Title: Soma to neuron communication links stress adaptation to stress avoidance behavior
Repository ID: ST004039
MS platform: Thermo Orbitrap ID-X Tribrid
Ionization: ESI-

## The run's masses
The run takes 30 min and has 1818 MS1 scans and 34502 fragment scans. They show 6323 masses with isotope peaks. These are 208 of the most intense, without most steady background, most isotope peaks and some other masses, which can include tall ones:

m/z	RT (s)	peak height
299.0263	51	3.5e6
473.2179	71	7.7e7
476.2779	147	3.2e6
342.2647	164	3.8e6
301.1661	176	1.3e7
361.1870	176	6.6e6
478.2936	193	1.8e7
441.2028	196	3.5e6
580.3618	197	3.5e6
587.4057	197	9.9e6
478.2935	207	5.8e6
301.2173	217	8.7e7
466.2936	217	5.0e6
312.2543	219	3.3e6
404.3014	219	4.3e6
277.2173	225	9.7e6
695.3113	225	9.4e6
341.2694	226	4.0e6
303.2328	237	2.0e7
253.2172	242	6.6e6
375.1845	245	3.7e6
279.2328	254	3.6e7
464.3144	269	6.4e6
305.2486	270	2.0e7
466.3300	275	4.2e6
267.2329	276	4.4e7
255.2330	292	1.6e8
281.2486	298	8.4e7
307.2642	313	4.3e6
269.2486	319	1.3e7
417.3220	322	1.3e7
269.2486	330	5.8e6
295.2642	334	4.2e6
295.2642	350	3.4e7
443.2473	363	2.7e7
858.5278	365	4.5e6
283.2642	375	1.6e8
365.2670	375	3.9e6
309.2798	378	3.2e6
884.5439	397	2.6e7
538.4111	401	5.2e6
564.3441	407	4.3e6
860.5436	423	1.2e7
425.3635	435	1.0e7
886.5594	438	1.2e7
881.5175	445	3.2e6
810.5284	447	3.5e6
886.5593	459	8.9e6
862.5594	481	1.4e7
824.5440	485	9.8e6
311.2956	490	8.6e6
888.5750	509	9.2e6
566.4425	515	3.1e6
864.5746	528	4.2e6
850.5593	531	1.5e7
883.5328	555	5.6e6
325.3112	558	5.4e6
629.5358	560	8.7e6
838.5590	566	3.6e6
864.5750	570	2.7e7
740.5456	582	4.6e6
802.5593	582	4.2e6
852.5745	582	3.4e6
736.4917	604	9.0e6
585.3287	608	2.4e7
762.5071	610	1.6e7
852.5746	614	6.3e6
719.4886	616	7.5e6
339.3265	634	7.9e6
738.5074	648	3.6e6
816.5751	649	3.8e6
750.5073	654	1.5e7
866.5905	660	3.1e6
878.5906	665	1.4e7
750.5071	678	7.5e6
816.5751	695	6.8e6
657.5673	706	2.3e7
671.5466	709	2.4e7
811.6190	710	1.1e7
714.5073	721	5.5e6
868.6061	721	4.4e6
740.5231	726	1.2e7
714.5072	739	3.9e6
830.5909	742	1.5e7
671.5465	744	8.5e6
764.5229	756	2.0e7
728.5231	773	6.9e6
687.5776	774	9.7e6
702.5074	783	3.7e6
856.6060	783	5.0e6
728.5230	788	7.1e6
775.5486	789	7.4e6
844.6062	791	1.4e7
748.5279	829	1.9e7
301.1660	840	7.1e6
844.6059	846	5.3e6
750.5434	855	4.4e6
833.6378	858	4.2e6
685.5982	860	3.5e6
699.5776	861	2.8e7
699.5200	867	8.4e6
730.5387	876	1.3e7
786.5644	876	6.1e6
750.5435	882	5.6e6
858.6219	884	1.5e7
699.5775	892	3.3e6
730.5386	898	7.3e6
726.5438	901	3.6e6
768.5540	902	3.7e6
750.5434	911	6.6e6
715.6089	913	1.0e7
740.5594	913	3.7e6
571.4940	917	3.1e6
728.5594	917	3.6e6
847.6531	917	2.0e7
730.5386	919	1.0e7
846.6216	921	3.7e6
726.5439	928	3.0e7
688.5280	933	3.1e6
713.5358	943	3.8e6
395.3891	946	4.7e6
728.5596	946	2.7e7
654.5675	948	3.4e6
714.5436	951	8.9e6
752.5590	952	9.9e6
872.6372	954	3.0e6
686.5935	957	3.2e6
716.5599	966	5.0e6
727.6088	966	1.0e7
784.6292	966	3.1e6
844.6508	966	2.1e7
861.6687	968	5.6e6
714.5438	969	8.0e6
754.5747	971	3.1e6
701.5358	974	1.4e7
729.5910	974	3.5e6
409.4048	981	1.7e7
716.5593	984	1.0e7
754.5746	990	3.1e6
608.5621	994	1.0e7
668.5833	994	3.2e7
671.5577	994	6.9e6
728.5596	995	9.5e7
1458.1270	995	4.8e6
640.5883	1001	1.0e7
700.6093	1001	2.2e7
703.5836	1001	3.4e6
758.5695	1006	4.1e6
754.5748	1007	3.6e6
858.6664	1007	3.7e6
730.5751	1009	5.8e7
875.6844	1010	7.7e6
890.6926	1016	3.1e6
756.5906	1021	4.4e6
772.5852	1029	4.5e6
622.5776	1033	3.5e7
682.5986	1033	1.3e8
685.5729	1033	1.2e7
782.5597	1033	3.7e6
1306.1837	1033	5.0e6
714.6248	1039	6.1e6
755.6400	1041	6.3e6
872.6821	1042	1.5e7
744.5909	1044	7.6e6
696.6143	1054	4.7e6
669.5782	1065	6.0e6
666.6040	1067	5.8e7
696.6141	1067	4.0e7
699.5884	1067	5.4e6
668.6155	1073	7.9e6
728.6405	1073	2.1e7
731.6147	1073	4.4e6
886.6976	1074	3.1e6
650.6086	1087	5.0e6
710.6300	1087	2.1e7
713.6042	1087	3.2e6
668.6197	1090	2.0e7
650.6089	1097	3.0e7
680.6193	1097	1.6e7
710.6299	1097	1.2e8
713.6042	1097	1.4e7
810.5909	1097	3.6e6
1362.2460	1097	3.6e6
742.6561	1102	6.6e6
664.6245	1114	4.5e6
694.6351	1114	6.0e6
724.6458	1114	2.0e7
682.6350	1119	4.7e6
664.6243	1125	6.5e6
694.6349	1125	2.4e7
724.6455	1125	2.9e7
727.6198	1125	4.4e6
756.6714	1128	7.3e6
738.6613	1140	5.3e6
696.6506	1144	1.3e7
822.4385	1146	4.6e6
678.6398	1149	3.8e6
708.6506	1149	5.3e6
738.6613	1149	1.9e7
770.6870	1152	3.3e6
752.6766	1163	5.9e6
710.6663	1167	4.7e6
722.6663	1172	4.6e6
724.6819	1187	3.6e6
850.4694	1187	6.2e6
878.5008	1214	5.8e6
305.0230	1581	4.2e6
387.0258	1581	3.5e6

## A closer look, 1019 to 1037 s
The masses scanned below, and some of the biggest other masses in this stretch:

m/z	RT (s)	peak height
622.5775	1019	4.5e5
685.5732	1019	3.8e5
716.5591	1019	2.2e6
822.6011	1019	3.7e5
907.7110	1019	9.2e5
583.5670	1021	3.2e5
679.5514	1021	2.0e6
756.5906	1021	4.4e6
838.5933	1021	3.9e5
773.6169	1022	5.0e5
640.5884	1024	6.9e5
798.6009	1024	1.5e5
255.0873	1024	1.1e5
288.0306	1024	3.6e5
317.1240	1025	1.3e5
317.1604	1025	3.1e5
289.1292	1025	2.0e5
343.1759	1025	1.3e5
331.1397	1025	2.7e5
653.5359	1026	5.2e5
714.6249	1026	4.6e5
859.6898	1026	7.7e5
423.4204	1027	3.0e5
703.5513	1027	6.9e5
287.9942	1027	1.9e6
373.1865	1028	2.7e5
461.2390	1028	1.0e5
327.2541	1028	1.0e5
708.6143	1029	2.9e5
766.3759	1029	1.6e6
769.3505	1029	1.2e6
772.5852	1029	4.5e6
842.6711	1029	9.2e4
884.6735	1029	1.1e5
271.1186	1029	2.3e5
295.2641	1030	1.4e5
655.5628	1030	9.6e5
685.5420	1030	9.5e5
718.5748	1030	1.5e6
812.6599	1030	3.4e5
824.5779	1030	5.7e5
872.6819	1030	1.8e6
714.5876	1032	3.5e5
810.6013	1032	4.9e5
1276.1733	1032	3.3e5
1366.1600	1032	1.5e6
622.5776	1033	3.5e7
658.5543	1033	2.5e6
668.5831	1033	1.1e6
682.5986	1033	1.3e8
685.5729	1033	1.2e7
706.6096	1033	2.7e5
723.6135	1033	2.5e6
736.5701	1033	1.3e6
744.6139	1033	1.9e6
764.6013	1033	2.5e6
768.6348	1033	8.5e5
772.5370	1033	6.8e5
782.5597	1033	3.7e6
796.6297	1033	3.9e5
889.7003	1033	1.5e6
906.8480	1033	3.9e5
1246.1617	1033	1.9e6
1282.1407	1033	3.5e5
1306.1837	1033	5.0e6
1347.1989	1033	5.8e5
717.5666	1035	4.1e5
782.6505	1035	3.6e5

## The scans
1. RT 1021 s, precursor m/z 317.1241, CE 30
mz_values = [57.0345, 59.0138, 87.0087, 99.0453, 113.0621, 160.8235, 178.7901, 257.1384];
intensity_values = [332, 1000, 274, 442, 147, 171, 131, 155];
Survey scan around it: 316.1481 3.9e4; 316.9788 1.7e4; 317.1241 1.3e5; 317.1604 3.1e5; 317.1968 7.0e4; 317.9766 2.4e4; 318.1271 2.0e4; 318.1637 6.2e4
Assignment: Tentative composition C14H21O8-. The spectrum may be mixed.
Peak assignments:
  57.0345: C3H5O-
  59.0138: C2H3O2-
  87.0087: C3H3O3-
  99.0453: C5H7O2-

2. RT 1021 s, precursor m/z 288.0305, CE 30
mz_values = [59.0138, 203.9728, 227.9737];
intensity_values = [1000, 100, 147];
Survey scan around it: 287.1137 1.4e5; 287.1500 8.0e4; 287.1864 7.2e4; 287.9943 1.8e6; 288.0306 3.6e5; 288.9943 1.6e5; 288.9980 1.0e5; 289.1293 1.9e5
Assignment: Tentative formulas, best first: C11H12Cl2N3O2-, score 0.08. The spectrum may be mixed.

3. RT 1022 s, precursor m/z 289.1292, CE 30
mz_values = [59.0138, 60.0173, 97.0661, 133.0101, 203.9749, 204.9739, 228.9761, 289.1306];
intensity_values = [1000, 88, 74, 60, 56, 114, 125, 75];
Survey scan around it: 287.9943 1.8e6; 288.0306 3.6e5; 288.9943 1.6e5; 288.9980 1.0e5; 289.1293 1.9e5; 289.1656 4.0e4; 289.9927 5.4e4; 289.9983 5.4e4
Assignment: Ion formula C13H21O7-; adduct and structure open. This scan alone may not settle the call. The spectrum may be mixed.
Peak assignments:
  59.0138: C2H3O2-
  97.0661: C6H9O-
  289.1306: precursor

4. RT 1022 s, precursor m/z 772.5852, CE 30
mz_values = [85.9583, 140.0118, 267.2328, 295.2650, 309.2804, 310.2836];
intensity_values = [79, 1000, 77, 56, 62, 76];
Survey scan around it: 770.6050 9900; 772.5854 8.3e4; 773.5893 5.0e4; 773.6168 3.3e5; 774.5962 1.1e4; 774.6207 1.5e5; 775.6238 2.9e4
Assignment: Probably PE 38:1, C43H84NO8P, as [M-H]-.
Peak assignments:
  140.0118: C2H7NO4P-
  267.2328: C17H31O2-
  295.2650: C19H35O2-
  309.2804: C20H37O2-

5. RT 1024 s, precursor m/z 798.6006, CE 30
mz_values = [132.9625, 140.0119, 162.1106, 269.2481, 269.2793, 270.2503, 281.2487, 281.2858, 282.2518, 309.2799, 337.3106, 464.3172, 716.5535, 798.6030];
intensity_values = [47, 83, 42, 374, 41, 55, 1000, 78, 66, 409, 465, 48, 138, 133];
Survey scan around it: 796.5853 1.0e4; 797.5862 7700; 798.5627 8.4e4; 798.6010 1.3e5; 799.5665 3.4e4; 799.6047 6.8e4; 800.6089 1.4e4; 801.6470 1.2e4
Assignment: phosphatidylethanolamine; PE 40:2; C45H86NO8P; [M-H]-.
Peak assignments:
  140.0119: C2H7NO4P-
  269.2481: C17H33O2-
  281.2487: C18H33O2-
  281.2858: C19H37O-
  309.2799: C20H37O2-
  337.3106: C22H41O2-
  716.5535: C44H77O5P-•
  798.6030: precursor

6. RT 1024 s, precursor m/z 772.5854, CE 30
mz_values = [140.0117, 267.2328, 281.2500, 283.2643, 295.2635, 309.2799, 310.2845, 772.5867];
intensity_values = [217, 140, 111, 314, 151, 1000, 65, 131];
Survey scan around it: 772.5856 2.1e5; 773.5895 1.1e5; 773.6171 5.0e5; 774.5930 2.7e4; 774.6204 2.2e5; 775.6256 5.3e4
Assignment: The fragments point to phosphatidylethanolamine: PE 18:0_20:1, C43H84NO8P, [M-H]-.
Peak assignments:
  140.0117: C2H7NO4P-
  267.2328: C17H31O2-
  283.2643: C18H35O2-
  295.2635: C19H35O2-
  309.2799: C20H37O2-
  772.5867: precursor

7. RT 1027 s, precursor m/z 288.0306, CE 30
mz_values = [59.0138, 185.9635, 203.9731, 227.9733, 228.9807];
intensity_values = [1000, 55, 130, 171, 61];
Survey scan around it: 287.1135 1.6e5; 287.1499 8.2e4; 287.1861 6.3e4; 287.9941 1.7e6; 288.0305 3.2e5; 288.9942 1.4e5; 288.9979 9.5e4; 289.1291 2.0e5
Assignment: Tentative formulas, best first: C7H15NO7PS-, score 0.10. The spectrum may be mixed.

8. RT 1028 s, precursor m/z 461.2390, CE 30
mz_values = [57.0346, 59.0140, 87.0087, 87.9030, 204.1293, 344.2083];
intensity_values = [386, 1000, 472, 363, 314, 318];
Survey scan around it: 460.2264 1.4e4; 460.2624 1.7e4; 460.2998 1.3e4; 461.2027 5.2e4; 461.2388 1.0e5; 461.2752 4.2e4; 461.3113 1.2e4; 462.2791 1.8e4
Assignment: Tentative composition C22H37O10-. This scan alone may not settle the call. The spectrum may be mixed.
Peak assignments:
  57.0346: C3H5O-
  59.0140: C2H3O2-
  87.0087: C3H3O3-

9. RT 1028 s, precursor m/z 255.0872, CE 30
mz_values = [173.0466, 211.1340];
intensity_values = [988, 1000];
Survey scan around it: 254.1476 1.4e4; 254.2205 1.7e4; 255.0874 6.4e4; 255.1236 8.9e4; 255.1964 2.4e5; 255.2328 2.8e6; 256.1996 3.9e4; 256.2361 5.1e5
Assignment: Tentative composition C12H15O6-. This scan alone may not settle the call. The spectrum may be mixed.

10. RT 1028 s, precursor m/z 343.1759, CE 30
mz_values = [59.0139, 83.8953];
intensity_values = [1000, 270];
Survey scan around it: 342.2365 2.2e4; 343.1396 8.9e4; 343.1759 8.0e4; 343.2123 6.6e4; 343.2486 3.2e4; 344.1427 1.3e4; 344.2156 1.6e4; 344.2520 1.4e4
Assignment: Ion formula C17H27O7-; adduct and structure open. This scan alone may not settle the call. The spectrum may be mixed.
Peak assignments:
  59.0139: C2H3O2-

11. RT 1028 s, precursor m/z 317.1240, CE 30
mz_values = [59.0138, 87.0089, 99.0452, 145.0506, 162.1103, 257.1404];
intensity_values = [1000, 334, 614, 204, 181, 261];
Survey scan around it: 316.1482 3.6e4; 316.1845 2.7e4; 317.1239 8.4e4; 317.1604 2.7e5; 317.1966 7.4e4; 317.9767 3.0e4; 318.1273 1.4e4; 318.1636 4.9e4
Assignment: Ion formula C14H21O8-; adduct and structure open. This scan alone may not settle the call. The spectrum may be mixed.
Peak assignments:
  59.0138: C2H3O2-
  87.0089: C3H3O3-
  99.0452: C5H7O2-
  145.0506: C6H9O4-

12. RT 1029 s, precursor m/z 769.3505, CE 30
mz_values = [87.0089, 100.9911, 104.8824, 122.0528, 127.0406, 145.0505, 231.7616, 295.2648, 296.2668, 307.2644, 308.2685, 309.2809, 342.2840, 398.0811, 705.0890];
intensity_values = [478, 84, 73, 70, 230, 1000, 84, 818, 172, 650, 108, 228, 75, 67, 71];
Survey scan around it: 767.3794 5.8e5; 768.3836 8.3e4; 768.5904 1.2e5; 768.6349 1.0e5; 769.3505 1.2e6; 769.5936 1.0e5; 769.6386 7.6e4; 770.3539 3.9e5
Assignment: Not annotated.

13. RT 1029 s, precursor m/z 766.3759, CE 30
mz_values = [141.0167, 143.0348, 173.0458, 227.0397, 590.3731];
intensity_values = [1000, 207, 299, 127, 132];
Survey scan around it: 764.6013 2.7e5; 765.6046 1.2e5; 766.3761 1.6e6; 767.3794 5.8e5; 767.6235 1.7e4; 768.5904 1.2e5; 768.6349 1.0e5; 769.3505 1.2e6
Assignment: Not annotated.

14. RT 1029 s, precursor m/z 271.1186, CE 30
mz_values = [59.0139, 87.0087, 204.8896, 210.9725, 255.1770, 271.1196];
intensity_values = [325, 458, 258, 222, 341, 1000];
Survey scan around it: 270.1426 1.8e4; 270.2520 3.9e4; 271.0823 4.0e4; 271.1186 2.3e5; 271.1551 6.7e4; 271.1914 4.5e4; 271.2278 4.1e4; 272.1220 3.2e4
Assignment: Tentative composition C13H19O6-.

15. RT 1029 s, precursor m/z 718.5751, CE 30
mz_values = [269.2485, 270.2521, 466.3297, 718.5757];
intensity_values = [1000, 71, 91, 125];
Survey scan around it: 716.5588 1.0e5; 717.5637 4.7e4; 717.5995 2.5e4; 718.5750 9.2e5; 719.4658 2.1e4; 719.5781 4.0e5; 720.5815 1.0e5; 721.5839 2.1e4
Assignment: Probably PE O-35:0, C40H82NO7P, as [M-H]-.
Peak assignments:
  269.2485: C17H33O2-
  466.3297: C23H49NO6P-
  718.5757: precursor

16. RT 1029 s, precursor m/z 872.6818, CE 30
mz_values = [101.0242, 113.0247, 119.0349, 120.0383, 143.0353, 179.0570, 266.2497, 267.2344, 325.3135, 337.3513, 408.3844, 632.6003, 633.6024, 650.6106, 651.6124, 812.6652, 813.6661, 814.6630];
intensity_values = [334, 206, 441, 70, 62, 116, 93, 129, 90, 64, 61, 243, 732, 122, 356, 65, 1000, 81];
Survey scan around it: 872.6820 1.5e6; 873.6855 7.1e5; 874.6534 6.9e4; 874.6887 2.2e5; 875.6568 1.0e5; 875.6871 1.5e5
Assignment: Tentative composition C49H94NO11-.

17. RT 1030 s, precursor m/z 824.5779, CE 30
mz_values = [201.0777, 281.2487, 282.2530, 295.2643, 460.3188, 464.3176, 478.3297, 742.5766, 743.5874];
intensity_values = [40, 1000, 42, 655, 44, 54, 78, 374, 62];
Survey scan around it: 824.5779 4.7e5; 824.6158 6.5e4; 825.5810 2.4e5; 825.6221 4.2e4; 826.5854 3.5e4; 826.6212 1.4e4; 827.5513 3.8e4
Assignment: A weak lead: PE O-38:2, C43H84NO7P, [M-H+HCOONa]-. This ion alone may not settle the call.
Peak assignments:
  201.0777: C9H13O5-
  281.2487: C18H33O2-
  295.2643: C19H35O2-
  460.3188: C24H47NO5P-
  478.3297: C24H49NO6P-
  742.5766: C42H81NO7P- loss of C2H3NaO2

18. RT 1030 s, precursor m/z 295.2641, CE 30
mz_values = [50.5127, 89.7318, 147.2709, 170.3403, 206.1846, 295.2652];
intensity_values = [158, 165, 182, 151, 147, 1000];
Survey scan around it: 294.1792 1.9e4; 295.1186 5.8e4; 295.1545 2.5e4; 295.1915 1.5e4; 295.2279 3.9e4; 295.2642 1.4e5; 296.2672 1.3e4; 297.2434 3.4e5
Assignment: Ion formula C19H35O2-; adduct and structure open. Possibly formed in the source.

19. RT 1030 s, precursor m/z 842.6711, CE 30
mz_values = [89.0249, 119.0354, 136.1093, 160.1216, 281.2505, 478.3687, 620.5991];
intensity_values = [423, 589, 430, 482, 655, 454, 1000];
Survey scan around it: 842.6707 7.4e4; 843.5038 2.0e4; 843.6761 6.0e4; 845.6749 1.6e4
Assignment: Probably HexCer 42:1;O4, C48H93NO10, as [M-H]-.

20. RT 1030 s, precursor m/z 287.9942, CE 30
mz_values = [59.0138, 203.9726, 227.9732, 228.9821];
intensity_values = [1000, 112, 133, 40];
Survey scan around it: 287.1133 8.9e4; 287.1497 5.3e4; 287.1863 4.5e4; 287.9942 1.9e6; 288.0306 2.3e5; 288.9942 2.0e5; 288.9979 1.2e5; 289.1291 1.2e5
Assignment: Losses from the precursor: C2H4O2 to 227.9732. Tentative formulas, best first: C6H11NO8PS-, score 0.18.

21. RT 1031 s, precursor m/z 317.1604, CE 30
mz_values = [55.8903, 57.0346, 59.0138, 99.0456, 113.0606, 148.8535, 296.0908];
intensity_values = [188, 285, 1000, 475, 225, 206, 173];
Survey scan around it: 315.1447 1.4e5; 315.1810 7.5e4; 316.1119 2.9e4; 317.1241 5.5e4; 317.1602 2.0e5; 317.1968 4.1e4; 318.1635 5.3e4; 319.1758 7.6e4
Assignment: Ion formula C15H25O7-; adduct and structure open.
Peak assignments:
  57.0346: C3H5O-
  59.0138: C2H3O2-
  99.0456: C5H7O2-
  113.0606: C6H9O2-

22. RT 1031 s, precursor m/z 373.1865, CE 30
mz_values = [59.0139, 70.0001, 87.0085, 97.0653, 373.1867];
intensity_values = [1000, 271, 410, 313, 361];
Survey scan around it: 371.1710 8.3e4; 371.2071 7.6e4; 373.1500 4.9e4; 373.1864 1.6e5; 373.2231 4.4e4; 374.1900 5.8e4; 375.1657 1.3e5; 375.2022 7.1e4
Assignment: Ion formula C18H29O8-; adduct and structure open.
Peak assignments:
  59.0139: C2H3O2-
  87.0085: C3H3O3-
  97.0653: C6H9O-
  373.1867: precursor

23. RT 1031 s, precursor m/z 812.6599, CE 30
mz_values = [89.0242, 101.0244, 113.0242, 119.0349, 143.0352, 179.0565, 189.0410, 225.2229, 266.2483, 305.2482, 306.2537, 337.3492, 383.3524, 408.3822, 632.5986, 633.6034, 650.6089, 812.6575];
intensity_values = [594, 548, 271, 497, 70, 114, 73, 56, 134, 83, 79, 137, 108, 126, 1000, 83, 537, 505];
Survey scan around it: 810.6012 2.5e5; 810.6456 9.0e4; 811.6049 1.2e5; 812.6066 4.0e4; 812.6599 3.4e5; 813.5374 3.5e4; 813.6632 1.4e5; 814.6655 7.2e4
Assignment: Lipid HexCer 41:1;O3 (C47H91NO9, [M-H]-); chains and positions are not fixed.
Peak assignments:
  89.0242: C3H5O3-
  101.0244: C4H5O3-
  113.0242: C5H5O3-
  119.0349: C4H7O4-
  143.0352: C6H7O4-
  179.0565: C6H11O6-
  189.0410: C7H9O6-
  225.2229: C15H29O-
  266.2483: C17H32NO-
  305.2482: C20H33O2-
  383.3524: C24H47O3-
  632.5986: C41H78NO3-
  650.6089: C41H80NO4-
  812.6575: precursor

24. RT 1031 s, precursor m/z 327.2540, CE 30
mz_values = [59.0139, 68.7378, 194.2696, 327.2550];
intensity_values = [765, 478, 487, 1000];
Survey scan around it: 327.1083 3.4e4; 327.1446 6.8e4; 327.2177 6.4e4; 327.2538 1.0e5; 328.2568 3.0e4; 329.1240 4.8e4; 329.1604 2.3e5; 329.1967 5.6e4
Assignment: Ion formula C19H35O4-; adduct and structure open. This scan alone may not settle the call. The spectrum may be mixed.

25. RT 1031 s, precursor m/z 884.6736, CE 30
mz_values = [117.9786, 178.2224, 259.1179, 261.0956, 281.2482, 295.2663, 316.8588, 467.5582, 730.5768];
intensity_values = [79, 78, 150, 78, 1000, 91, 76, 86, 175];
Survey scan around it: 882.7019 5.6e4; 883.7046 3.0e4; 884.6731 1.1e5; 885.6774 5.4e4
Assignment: Tentative composition C50H95NO9P-.
Peak assignments:
  117.9786: C2NO5-
  259.1179: C12H19O6-
  281.2482: C18H33O2-
  730.5768: C41H81NO7P-

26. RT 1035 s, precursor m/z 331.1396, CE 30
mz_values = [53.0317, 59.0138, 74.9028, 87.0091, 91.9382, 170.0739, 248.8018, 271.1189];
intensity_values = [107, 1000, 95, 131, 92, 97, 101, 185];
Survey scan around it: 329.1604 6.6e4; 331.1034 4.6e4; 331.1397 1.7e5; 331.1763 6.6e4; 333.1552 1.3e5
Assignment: Ion formula C15H23O8-; adduct and structure open.
Peak assignments:
  59.0138: C2H3O2-
  87.0091: C3H3O3-
  271.1189: C13H19O6- loss of C2H4O2

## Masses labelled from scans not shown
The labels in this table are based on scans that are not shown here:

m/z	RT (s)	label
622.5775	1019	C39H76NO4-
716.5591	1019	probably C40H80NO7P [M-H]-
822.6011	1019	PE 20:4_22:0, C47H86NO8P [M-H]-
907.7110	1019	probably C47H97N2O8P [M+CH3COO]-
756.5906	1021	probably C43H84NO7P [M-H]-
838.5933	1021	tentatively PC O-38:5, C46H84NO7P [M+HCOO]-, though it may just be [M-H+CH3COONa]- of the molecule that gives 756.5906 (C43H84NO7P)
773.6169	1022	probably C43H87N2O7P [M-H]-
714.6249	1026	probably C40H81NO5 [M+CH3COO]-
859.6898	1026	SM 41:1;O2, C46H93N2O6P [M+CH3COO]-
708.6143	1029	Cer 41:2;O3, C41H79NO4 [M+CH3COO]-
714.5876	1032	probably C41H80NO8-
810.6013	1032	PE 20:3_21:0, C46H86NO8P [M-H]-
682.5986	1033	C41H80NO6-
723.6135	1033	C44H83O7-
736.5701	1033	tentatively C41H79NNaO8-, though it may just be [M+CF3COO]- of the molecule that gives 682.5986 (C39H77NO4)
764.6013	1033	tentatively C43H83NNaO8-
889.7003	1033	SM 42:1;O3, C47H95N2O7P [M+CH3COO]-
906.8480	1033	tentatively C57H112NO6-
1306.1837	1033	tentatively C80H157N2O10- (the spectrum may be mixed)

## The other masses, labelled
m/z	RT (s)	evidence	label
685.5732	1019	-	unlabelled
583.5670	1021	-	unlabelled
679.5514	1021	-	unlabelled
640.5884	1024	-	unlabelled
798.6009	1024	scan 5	PE 40:2, C45H86NO8P [M-H]-
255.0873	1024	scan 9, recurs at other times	tentatively C12H15O6- (the spectrum may be mixed) (perhaps background, or a peak's tail)
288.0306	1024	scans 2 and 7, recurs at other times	unlabelled (perhaps background, or a peak's tail)
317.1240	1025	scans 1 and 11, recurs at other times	tentatively C14H21O8- (the spectrum may be mixed) (perhaps background, or a peak's tail)
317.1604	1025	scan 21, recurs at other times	C15H25O7- (perhaps background, or a peak's tail)
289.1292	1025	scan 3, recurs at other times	probably C13H21O7- (the spectrum may be mixed) (perhaps background, or a peak's tail)
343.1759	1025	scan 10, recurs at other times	probably C17H27O7- (the spectrum may be mixed) (perhaps background, or a peak's tail)
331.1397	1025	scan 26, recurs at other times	C15H23O8- (perhaps background, or a peak's tail)
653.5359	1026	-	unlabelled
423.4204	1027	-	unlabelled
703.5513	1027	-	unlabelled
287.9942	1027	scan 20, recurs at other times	unlabelled (perhaps background, or a peak's tail)
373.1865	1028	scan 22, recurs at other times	C18H29O8- (perhaps background, or a peak's tail)
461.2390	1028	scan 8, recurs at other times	tentatively C22H37O10- (the spectrum may be mixed) (perhaps background, or a peak's tail)
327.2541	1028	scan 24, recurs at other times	probably C19H35O4- (the spectrum may be mixed) (perhaps background, or a peak's tail)
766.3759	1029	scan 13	unlabelled
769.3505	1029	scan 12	unlabelled
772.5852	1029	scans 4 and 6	likely PE 38:1, C43H84NO8P [M-H]-
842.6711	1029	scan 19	likely HexCer 42:1;O4, C48H93NO10 [M-H]-
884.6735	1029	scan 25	tentatively C50H95NO9P-
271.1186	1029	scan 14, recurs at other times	tentatively C13H19O6- (perhaps background, or a peak's tail)
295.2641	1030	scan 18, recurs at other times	probably C19H35O2- (perhaps background, or a peak's tail)
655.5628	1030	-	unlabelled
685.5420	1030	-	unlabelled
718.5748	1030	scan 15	likely PE O-35:0, C40H82NO7P [M-H]-
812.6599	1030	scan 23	HexCer 41:1;O3, C47H91NO9 [M-H]-
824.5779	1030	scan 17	tentatively PE O-38:2, C43H84NO7P [M-H+HCOONa]-
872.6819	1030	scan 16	tentatively C49H94NO11-
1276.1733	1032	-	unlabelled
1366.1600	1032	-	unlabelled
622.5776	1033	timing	probably [M-H]- of the molecule that gives 682.5986 (C39H77NO4)
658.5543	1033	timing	probably [M+Cl]- of the molecule that gives 682.5986 (C39H77NO4)
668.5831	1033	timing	probably [M+HCOO]- of the molecule that gives 682.5986 (C39H77NO4)
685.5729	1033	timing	probably [M+NO3]- of the molecule that gives 682.5986 (C39H77NO4)
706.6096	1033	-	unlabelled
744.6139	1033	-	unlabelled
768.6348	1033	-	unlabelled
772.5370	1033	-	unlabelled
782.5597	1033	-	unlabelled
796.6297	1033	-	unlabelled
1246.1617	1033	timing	probably [2M-H]- of the molecule that gives 682.5986 (C39H77NO4)
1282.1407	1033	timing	probably [M+Cl]- of the molecule that gives 1306.1837 (tentatively C78H154N2O8)
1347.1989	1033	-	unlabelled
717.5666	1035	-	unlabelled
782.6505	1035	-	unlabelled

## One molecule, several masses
- At 1033 s, 6 masses probably come from one molecule, C39H77NO4: 682.5986 [M+CH3COO]-, 622.5776 [M-H]-, 668.5831 [M+HCOO]-, 658.5543 [M+Cl]-, 685.5729 [M+NO3]- and 1246.1617 [2M-H]-.
- At 1033 s, 2 masses probably come from one molecule, C78H154N2O8: 1306.1837 [M+CH3COO]- and 1282.1407 [M+Cl]-.